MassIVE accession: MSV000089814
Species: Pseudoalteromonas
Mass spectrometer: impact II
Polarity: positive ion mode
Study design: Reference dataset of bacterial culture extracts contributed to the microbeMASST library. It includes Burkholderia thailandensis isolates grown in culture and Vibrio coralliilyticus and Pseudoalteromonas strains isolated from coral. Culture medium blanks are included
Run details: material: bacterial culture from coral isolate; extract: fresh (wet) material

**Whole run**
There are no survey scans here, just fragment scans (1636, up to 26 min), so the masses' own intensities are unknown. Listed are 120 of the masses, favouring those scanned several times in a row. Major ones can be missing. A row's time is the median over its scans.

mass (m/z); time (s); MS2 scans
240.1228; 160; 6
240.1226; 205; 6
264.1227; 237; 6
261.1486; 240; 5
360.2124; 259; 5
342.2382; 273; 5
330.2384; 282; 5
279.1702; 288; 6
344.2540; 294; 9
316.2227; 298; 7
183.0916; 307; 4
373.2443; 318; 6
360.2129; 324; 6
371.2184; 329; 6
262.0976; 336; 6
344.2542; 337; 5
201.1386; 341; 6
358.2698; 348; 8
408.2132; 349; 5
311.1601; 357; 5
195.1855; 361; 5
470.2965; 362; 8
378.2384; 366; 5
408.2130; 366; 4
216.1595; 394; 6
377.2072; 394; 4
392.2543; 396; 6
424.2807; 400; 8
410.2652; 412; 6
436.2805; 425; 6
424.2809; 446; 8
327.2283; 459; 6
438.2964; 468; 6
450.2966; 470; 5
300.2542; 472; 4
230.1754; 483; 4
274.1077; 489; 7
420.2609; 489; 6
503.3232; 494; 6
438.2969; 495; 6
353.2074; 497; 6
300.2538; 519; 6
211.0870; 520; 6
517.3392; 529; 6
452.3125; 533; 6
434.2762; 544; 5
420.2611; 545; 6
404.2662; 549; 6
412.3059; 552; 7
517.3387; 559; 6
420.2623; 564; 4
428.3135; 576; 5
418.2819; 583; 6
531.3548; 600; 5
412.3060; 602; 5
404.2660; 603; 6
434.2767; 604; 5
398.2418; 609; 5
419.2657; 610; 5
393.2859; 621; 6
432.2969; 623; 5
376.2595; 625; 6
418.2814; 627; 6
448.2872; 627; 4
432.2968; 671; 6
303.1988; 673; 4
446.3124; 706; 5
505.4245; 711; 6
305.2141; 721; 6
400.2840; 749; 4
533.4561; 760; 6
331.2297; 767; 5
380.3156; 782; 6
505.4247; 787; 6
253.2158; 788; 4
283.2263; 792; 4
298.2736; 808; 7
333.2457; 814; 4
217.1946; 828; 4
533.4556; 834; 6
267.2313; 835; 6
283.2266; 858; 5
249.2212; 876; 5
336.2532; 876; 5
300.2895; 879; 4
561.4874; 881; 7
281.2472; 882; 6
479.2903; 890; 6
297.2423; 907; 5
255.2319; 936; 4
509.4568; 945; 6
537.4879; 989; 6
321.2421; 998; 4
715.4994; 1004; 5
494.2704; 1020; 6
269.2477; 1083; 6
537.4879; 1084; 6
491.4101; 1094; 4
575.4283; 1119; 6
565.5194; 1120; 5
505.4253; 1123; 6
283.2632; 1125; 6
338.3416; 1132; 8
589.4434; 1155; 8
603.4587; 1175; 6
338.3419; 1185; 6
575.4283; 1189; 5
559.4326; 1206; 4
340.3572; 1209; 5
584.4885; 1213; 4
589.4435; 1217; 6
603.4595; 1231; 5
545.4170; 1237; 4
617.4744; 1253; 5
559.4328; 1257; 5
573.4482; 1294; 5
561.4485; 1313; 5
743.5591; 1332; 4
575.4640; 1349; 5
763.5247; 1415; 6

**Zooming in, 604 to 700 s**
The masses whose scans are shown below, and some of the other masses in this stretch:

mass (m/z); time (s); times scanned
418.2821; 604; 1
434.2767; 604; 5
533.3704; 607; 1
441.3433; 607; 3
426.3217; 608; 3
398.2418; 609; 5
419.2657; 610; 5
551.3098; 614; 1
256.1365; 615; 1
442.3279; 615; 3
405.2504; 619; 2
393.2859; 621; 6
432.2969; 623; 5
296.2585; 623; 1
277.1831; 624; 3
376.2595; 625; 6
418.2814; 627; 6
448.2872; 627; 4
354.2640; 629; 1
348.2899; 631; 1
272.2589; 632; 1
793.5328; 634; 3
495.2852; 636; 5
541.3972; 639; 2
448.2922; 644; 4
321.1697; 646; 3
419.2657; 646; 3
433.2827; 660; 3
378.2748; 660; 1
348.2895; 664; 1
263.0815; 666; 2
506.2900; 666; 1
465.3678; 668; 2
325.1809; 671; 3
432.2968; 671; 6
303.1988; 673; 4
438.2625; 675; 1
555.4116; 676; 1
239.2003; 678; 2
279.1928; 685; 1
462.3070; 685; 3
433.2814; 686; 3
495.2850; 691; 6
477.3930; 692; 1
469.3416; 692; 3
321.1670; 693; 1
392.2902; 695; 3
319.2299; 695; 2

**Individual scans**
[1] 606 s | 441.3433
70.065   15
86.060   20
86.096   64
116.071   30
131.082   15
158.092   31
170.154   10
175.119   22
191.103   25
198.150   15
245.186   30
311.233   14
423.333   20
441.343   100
Likely formula C23H44N4O4 ([M+H]+, ion C23H45N4O4+).
Candidates for C23H44N4O4 [M+H]+, with the chance of each: CCCCCCCCCCCCCCC(=O)CC(=O)NC(CCCNC(=N)N)C(=O)O (in silico): 0.07; CCCCCCCCCCCCCCCC(=O)C(=O)NC(CCCNC(=N)N)C(=O)O (in silico): 0.05; none of these: 0.88
Annotated peaks: 70.065: C4H8N+; 86.060: C4H8NO+; 86.096: C5H12N+; 116.071: C5H10NO2+; 131.082: C5H11N2O2+; 158.092: C6H12N3O2+; 170.154: C10H20NO+; 175.119: C6H15N4O2+; 191.103: C7H15N2O4+; 198.150: C11H20NO2+; 245.186: C12H25N2O3+; 311.233: C17H31N2O3+; 423.333: C23H43N4O3+; 441.343: precursor

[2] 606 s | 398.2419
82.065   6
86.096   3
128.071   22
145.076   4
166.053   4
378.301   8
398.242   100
Tentatively CC(C)(C)C(=O)Nc1cc(NC(=O)C(C)(C)C)cc(NC(=O)C(C)(C)C)c1 (C21H33N3O3, [M+Na]+). Another ion of the same compound would help confirm this.
Annotated peaks: 82.065: C5H8N+; 86.096: C5H12N+; 128.071: C6H10NO2+; 145.076: C9H9N2+; 166.053: C11H6N2+•; 398.242: precursor

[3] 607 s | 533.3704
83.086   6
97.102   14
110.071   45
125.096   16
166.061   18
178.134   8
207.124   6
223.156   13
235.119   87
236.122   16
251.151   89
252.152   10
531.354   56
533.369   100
Fragments with one fitting formula: 125.096 C8H13O+, 83.086 C6H11+.

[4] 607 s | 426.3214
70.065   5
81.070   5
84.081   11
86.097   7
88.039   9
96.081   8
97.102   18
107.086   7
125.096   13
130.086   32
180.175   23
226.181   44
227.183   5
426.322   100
Tentative formulas, best first: C24H44NO5+ 0.86. If C24H44NO5+: fragments: 226.181 C13H24NO2+, 180.175 C12H22N+, 125.096 C8H13O+, 107.086 C8H11+, 97.102 C7H13+, 81.070 C6H9+.

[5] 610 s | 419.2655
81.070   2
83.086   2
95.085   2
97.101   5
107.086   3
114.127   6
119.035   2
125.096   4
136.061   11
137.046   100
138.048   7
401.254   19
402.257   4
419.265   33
Neutral losses: H2O to 401.254. Fragments with one fitting formula: 137.046 C5H5N4O+, 136.061 C5H6N5+, 114.127 C7H16N+, 97.101 C7H13+. Tentative formulas, best first: C22H35N4O4+ 0.27.

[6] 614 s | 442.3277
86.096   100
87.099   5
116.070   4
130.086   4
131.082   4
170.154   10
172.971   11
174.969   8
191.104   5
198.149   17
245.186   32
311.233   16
Likely formula C23H43N3O5 ([M+H]+, ion C23H44N3O5+).
Annotated peaks: 86.096: C5H12N+; 130.086: C6H12NO2+; 131.082: C5H11N2O2+; 170.154: C10H20NO+; 198.149: C11H20NO2+; 245.186: C12H25N2O3+; 311.233: C17H31N2O3+

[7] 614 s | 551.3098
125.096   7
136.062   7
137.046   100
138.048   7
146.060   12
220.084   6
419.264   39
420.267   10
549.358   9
Fragments with one fitting formula: 137.046 C5H5N4O+, 125.096 C8H13O+.

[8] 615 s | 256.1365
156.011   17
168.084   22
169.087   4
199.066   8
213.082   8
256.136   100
Likely formula C13H21NO2S ([M+H]+, ion C13H22NO2S+).
Candidates for C13H21NO2S [M+H]+, with the chance of each: CCCSc1cc(OC)c(CCN)cc1OC: 0.11; Cc1nc(CC(C)C)sc1CC(C)(C)C(=O)O: 0.03; none of these: 0.86
Annotated peaks: 156.011: C6H6NO2S+; 168.084: C9H14NS+; 199.066: C9H13NO2S+•; 213.082: C10H15NO2S+•; 256.136: precursor

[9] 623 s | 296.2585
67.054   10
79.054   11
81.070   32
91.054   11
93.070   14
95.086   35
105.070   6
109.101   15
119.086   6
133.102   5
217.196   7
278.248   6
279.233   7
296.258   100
The ion is C18H34NO2+. This scan alone may not settle the call.
Annotated peaks: 67.054: C5H7+; 79.054: C6H7+; 81.070: C6H9+; 91.054: C7H7+; 93.070: C7H9+; 95.086: C7H11+; 105.070: C8H9+; 109.101: C8H13+; 119.086: C9H11+; 133.102: C10H13+; 217.196: C16H25+; 278.248: C18H32NO+; 296.258: precursor

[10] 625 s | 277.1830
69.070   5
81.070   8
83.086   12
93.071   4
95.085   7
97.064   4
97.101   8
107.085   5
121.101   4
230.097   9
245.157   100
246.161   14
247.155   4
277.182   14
Neutral losses: CH4O to 245.157. Fragments with one fitting formula: 97.101 C7H13+, 83.086 C6H11+, 69.070 C5H9+. Tentative formulas, best first: C14H29O3S+ 0.24.

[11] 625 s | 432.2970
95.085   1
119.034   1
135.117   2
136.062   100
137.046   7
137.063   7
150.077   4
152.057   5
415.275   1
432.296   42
Likely formula C23H37N5O3 ([M+H]+, ion C23H38N5O3+).
Candidates for C23H37N5O3 [M+H]+, with the chance of each: O=C(O)CCCCCCCCCCCCCCCCC(=O)Nc1ncnc2nc[nH]c12 (in silico): 0.13; 9-(6-aminopurin-9-yl)-8-oxooctadecanoic acid, CCCCCCCCCC(C(=O)CCCCCCC(=O)O)n1cnc2c(N)ncnc21: 0.05; 10-(6-aminopurin-9-yl)-8-oxooctadecanoic acid, CCCCCCCCC(CC(=O)CCCCCCC(=O)O)n1cnc2c(N)ncnc21: 0.03; none of these: 0.79
Annotated peaks: 136.062: C5H6N5+; 137.046: C5H5N4O+; 152.057: C5H6N5O+; 432.296: precursor

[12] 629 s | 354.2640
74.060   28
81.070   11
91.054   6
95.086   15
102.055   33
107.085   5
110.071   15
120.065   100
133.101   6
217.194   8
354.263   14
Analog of FA 15:1 amide of threonine; mass difference +12.0000, +C. That gives C20H35NO4 ([M+H]+). The scaffold is a hypothesis.
Annotated peaks: 74.060: C3H8NO+; 81.070: C6H9+; 95.086: C7H11+; 102.055: C4H8NO2+; 107.085: C8H11+; 120.065: C4H10NO3+; 133.101: C10H13+; 354.263: precursor

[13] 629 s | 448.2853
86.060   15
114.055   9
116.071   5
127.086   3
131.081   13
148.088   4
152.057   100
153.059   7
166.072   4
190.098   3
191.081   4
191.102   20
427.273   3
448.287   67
Fragments with one fitting formula: 131.081 C5H11N2O2+, 114.055 C5H8NO2+, 86.060 C4H8NO+.

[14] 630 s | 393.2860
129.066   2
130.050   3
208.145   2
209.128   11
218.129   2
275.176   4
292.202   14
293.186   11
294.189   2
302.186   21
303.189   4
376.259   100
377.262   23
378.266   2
Tentatively CC(C)(C)C(=O)Nc1cc(NC(=O)C(C)(C)C)cc(NC(=O)C(C)(C)C)c1 (C21H33N3O3, [M+NH4]+).
Candidates for C21H33N3O3 [M+NH4]+, with the chance of each: CC(C)(C)C(=O)Nc1cc(NC(=O)C(C)(C)C)cc(NC(=O)C(C)(C)C)c1: 0.67; N-[3,5-bis(2-methylbutanoylamino)phenyl]-2-methylbutanamide, CCC(C)C(=O)Nc1cc(NC(=O)C(C)CC)cc(NC(=O)C(C)CC)c1: 0.05; none of these: 0.28
Annotated peaks: 209.128: C11H17N2O2+; 275.176: C16H23N2O2+; 292.202: C16H26N3O2+; 293.186: C16H25N2O3+; 302.186: C19H26O3+•; 376.259: C21H34N3O3+

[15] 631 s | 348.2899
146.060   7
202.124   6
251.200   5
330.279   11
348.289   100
The ion is C22H38NO2+.
Annotated peaks: 146.060: C9H8NO+; 251.200: C16H27O2+; 330.279: C22H36NO+; 348.289: precursor

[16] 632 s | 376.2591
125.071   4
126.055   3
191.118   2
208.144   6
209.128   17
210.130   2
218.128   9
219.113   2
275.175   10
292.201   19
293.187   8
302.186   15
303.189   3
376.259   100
Appears at about the same time as scan 14, and the two masses fit one molecule, C21H33N3O3, as [M+NH4]+ there and [M+H]+ here. So this ion is probably C21H34N3O3+.
Annotated peaks: 125.071: C6H9N2O+; 126.055: C6H8NO2+; 191.118: C11H15N2O+; 208.144: C11H18N3O+; 209.128: C11H17N2O2+; 218.128: C12H16N3O+; 219.113: C12H15N2O2+; 275.175: C16H23N2O2+; 292.201: C16H26N3O2+; 293.187: C19H23N3+•; 302.186: C17H24N3O2+; 376.259: precursor

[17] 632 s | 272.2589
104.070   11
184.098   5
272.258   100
[M+H]+ of C16H33NO2; a weak lead is 2-(Dodecyldimethylammonio)acetate, CCCCCCCCCCCC[N+](C)(C)CC(=O)[O-] or something close to it. This scan alone may not settle the call.
Annotated peaks: 104.070: C4H10NO2+; 272.258: precursor

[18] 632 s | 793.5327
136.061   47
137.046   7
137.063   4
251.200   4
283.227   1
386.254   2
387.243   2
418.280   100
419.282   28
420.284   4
Fragments with one fitting formula: 137.046 C5H5N4O+, 136.061 C5H6N5+.

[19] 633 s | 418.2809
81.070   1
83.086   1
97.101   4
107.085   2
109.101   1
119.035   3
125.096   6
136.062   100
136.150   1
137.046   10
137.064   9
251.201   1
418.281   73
Likely formula C22H35N5O3 ([M+H]+, ion C22H36N5O3+).
Annotated peaks: 97.101: C7H13+; 125.096: C8H13O+; 136.062: C5H6N5+; 137.046: C5H5N4O+; 418.281: precursor

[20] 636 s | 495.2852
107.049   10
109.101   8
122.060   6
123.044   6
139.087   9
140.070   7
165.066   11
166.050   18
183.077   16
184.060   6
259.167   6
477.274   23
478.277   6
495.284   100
Likely formula C29H38N2O5 ([M+H]+, ion C29H39N2O5+).
Candidates for C29H38N2O5 [M+H]+, with the chance of each: Ikarugamycin epoxide, CCC1C(C)CC2C3CC4C=CC(O)=C5C(=O)NC(CCCNC(=O)C=CCC4C3C3OC3C12)C5=O: 0.13; Xanthobaccin C, CCC1CC2CC3C4CC=CC(=O)NCCCC5NC(=O)C(=C5O)C(=O)C=CC4CC(=O)C3C2C1C: 0.13; none of these: 0.74
Annotated peaks: 107.049: C7H7O+; 109.101: C8H13+; 122.060: C7H8NO+; 123.044: C7H7O2+; 139.087: C7H11N2O+; 140.070: C7H10NO2+; 165.066: C8H9N2O2+; 166.050: C8H8NO3+; 183.077: C8H11N2O3+; 184.060: C8H10NO4+; 477.274: C29H37N2O4+; 495.284: precursor

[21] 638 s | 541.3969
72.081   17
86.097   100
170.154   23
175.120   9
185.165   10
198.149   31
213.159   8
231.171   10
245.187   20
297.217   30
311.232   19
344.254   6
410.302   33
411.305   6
Fragments with one fitting formula: 170.154 C10H20NO+, 86.097 C5H12N+, 72.081 C4H10N+.

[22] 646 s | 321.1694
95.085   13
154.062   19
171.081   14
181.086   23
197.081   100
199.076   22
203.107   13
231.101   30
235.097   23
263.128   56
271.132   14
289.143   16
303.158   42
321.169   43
Likely formula C18H24O5 ([M+H]+, ion C18H25O5+).
Candidates for C18H24O5 [M+H]+, with the chance of each: Pseudoalteromone A, COC1=C(OC)C(=O)C(CC=C(C)CCCC(C)=O)=C(C)C1=O: 0.15; COc1c(O)c(C)c2c(c1OC)OC(C)(CCCC(C)=O)C=C2 (in silico): 0.03; none of these: 0.82
Annotated peaks: 95.085: C7H11+; 154.062: C8H10O3+•; 171.081: C12H11O+; 181.086: C10H13O3+; 197.081: C10H13O4+; 203.107: C13H15O2+; 231.101: C14H15O3+; 235.097: C13H15O4+; 263.128: C15H19O4+; 271.132: C17H19O3+; 289.143: C17H21O4+; 303.158: C18H23O4+; 321.169: precursor

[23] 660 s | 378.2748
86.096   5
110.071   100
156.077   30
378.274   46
Likely formula C21H35N3O3 ([M+H]+, ion C21H36N3O3+). Class: Carboxylic acids and derivatives.
Annotated peaks: 86.096: C5H12N+; 110.071: C5H8N3+; 156.077: C6H10N3O2+; 378.274: precursor

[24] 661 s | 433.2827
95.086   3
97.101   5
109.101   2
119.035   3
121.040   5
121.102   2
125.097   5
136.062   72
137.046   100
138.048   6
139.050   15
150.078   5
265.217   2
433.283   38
Fragments with one fitting formula: 139.050 C6H7N2O2+, 137.046 C5H5N4O+, 136.062 C5H6N5+.

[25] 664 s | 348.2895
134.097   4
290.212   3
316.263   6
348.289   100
Best ion formula, uncertain: C22H38NO2+.
Annotated peaks: 134.097: C9H12N+; 290.212: C18H28NO2+; 316.263: C21H34NO+; 348.289: precursor

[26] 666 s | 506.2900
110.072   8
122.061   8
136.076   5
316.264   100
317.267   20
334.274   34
Tentative formulas, best first: C31H40NO5+ 0.78. If right, neutral C31H39NO5, [M+H]+. If C31H40NO5+: assigned ions: 316.264 C21H34NO+, 136.076 C8H10NO+, 122.061 C7H8NO+.

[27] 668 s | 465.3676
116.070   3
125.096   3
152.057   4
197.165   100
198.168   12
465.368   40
Tentative formulas, best first: C27H49N2O4+ 0.24.

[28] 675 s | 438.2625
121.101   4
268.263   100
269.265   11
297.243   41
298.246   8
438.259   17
[M+H]+ of LPE 15:1, C20H40NO7P (rule-based lipid annotation).
Annotated peaks: 121.101: C9H13+; 268.263: C17H34NO+; 297.243: C18H33O3+; 438.259: precursor

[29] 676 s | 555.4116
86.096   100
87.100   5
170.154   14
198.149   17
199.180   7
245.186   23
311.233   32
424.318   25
Likely formula C29H54N4O6 ([M+H]+, ion C29H55N4O6+).
Annotated peaks: 86.096: C5H12N+; 170.154: C10H20NO+; 198.149: C11H20NO2+; 199.180: C11H23N2O+; 245.186: C12H25N2O3+; 311.233: C17H31N2O3+

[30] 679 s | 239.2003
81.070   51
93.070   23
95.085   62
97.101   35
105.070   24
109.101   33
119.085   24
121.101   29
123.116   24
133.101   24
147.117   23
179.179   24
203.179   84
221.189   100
Likely formula C15H26O2 ([M+H]+, ion C15H27O2+). Class: Prenol lipids.
Annotated peaks: 81.070: C6H9+; 93.070: C7H9+; 95.085: C7H11+; 97.101: C7H13+; 105.070: C8H9+; 109.101: C8H13+; 119.085: C9H11+; 121.101: C9H13+; 123.116: C9H15+; 179.179: C13H23+; 203.179: C15H23+; 221.189: C15H25O+

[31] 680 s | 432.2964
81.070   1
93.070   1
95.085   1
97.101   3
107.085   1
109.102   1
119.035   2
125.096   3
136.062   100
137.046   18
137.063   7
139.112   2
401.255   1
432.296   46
Likely formula C23H37N5O3 ([M+H]+, ion C23H38N5O3+). Class: Imidazopyrimidines.
Candidates for C23H37N5O3 [M+H]+, with the chance of each: O=C(O)CCCCCCCCCCCCCCCCC(=O)Nc1ncnc2nc[nH]c12 (in silico): 0.13; 9-(6-aminopurin-9-yl)-8-oxooctadecanoic acid, CCCCCCCCCC(C(=O)CCCCCCC(=O)O)n1cnc2c(N)ncnc21: 0.05; 10-(6-aminopurin-9-yl)-8-oxooctadecanoic acid, CCCCCCCCC(CC(=O)CCCCCCC(=O)O)n1cnc2c(N)ncnc21: 0.03; none of these: 0.79
Annotated peaks: 136.062: C5H6N5+; 137.046: C5H5N4O+; 432.296: precursor

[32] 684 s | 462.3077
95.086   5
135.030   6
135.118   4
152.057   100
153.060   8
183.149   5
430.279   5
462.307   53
Likely formula C24H39N5O4 ([M+H]+, ion C24H40N5O4+).
Candidates for C24H39N5O4 [M+H]+, with the chance of each: O=C(O)CCCCCCCCCCCCCCCCCC(=O)Nc1nc2[nH]cnc2c(=O)[nH]1 (in silico): 0.07; none of these: 0.93
Annotated peaks: 95.086: C7H11+; 135.030: C5H3N4O+; 135.118: C10H15+; 152.057: C5H6N5O+; 183.149: C10H19N2O+; 462.307: precursor

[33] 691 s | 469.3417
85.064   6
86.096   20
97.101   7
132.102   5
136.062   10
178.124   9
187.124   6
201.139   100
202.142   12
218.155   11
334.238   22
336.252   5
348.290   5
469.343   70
Best ion formula, uncertain: C29H45N2O3+.
Annotated peaks: 85.064: C5H9O+; 86.096: C5H12N+; 97.101: C7H13+; 132.102: C6H14NO2+; 201.139: C13H17N2+; 334.238: C20H32NO3+; 336.252: C20H34NO3+; 348.290: C22H38NO2+; 469.343: precursor

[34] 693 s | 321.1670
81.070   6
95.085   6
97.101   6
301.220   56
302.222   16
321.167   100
Fragments with one fitting formula: 97.101 C7H13+, 95.085 C7H11+, 81.070 C6H9+.

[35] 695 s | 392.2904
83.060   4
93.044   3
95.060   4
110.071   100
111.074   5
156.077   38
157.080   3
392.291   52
Likely formula C22H37N3O3 ([M+H]+, ion C22H38N3O3+). Class: Carboxylic acids and derivatives.
Annotated peaks: 83.060: C4H7N2+; 110.071: C5H8N3+; 156.077: C6H10N3O2+; 392.291: precursor

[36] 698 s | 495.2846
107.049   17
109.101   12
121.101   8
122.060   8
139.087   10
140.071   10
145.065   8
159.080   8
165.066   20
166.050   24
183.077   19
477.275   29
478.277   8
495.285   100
The ion is C29H39N2O5+.
Annotated peaks: 107.049: C7H7O+; 109.101: C8H13+; 121.101: C9H13+; 122.060: C7H8NO+; 139.087: C7H11N2O+; 140.071: C7H10NO2+; 145.065: C10H9O+; 159.080: C11H11O+; 165.066: C8H9N2O2+; 166.050: C8H8NO3+; 183.077: C8H11N2O3+; 477.275: C29H37N2O4+; 495.285: precursor

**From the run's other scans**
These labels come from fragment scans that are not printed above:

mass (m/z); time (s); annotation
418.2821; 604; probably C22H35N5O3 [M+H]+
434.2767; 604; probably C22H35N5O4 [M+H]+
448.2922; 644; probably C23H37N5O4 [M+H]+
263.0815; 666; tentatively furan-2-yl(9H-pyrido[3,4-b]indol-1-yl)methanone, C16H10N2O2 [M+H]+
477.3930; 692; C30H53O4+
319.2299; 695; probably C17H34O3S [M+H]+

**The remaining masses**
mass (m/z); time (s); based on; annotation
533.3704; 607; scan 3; unlabelled
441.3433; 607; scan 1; probably C23H44N4O4 [M+H]+
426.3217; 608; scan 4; unlabelled
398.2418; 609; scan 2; tentatively CC(C)(C)C(=O)Nc1cc(NC(=O)C(C)(C)C)cc(NC(=O)C(C)(C)C)c1, C21H33N3O3 [M+Na]+, usually a lab contaminant
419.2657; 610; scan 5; unlabelled
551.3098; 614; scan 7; unlabelled
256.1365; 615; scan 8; probably C13H21NO2S [M+H]+
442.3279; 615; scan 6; probably C23H43N3O5 [M+H]+
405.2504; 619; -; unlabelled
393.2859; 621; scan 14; tentatively CC(C)(C)C(=O)Nc1cc(NC(=O)C(C)(C)C)cc(NC(=O)C(C)(C)C)c1, C21H33N3O3 [M+NH4]+, usually a lab contaminant
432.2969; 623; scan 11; probably C23H37N5O3 [M+H]+
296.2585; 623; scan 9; probably C18H34NO2+
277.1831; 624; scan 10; unlabelled
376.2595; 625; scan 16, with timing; probably [M+H]+ of the molecule that gives 393.2859 (C21H33N3O3), usually a lab contaminant
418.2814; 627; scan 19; probably C22H35N5O3 [M+H]+
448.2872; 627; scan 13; unlabelled
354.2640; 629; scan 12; probably C20H35NO4 [M+H]+
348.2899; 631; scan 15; C22H38NO2+
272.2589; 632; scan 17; tentatively 2-(Dodecyldimethylammonio)acetate or an isomer, C16H33NO2 [M+H]+, usually a lab contaminant
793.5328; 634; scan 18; unlabelled
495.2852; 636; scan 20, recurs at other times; probably C29H38N2O5 [M+H]+ (perhaps background, or a peak's tail)
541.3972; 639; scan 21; unlabelled
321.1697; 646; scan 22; probably C18H24O5 [M+H]+
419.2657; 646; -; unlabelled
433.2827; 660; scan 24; unlabelled
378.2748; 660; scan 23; probably C21H35N3O3 [M+H]+
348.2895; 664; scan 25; tentatively C22H38NO2+
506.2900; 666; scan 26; unlabelled
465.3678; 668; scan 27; unlabelled
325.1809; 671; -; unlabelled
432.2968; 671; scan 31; probably C23H37N5O3 [M+H]+
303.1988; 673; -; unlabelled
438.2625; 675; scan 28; LPE 15:1, C20H40NO7P [M+H]+
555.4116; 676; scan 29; probably C29H54N4O6 [M+H]+
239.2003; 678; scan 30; probably C15H26O2 [M+H]+
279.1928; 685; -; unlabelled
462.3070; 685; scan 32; probably C24H39N5O4 [M+H]+
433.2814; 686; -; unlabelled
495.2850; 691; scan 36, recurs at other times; C29H39N2O5+ (perhaps background, or a peak's tail)
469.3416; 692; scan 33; tentatively C29H45N2O3+
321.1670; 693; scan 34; unlabelled
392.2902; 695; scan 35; probably C22H37N3O3 [M+H]+

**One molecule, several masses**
- At 621 s, 2 masses probably come from one molecule, tentatively CC(C)(C)C(=O)Nc1cc(NC(=O)C(C)(C)C)cc(NC(=O)C(C)(C)C)c1 (C21H33N3O3), usually a lab contaminant: 393.2859 [M+NH4]+ and 376.2595 [M+H]+.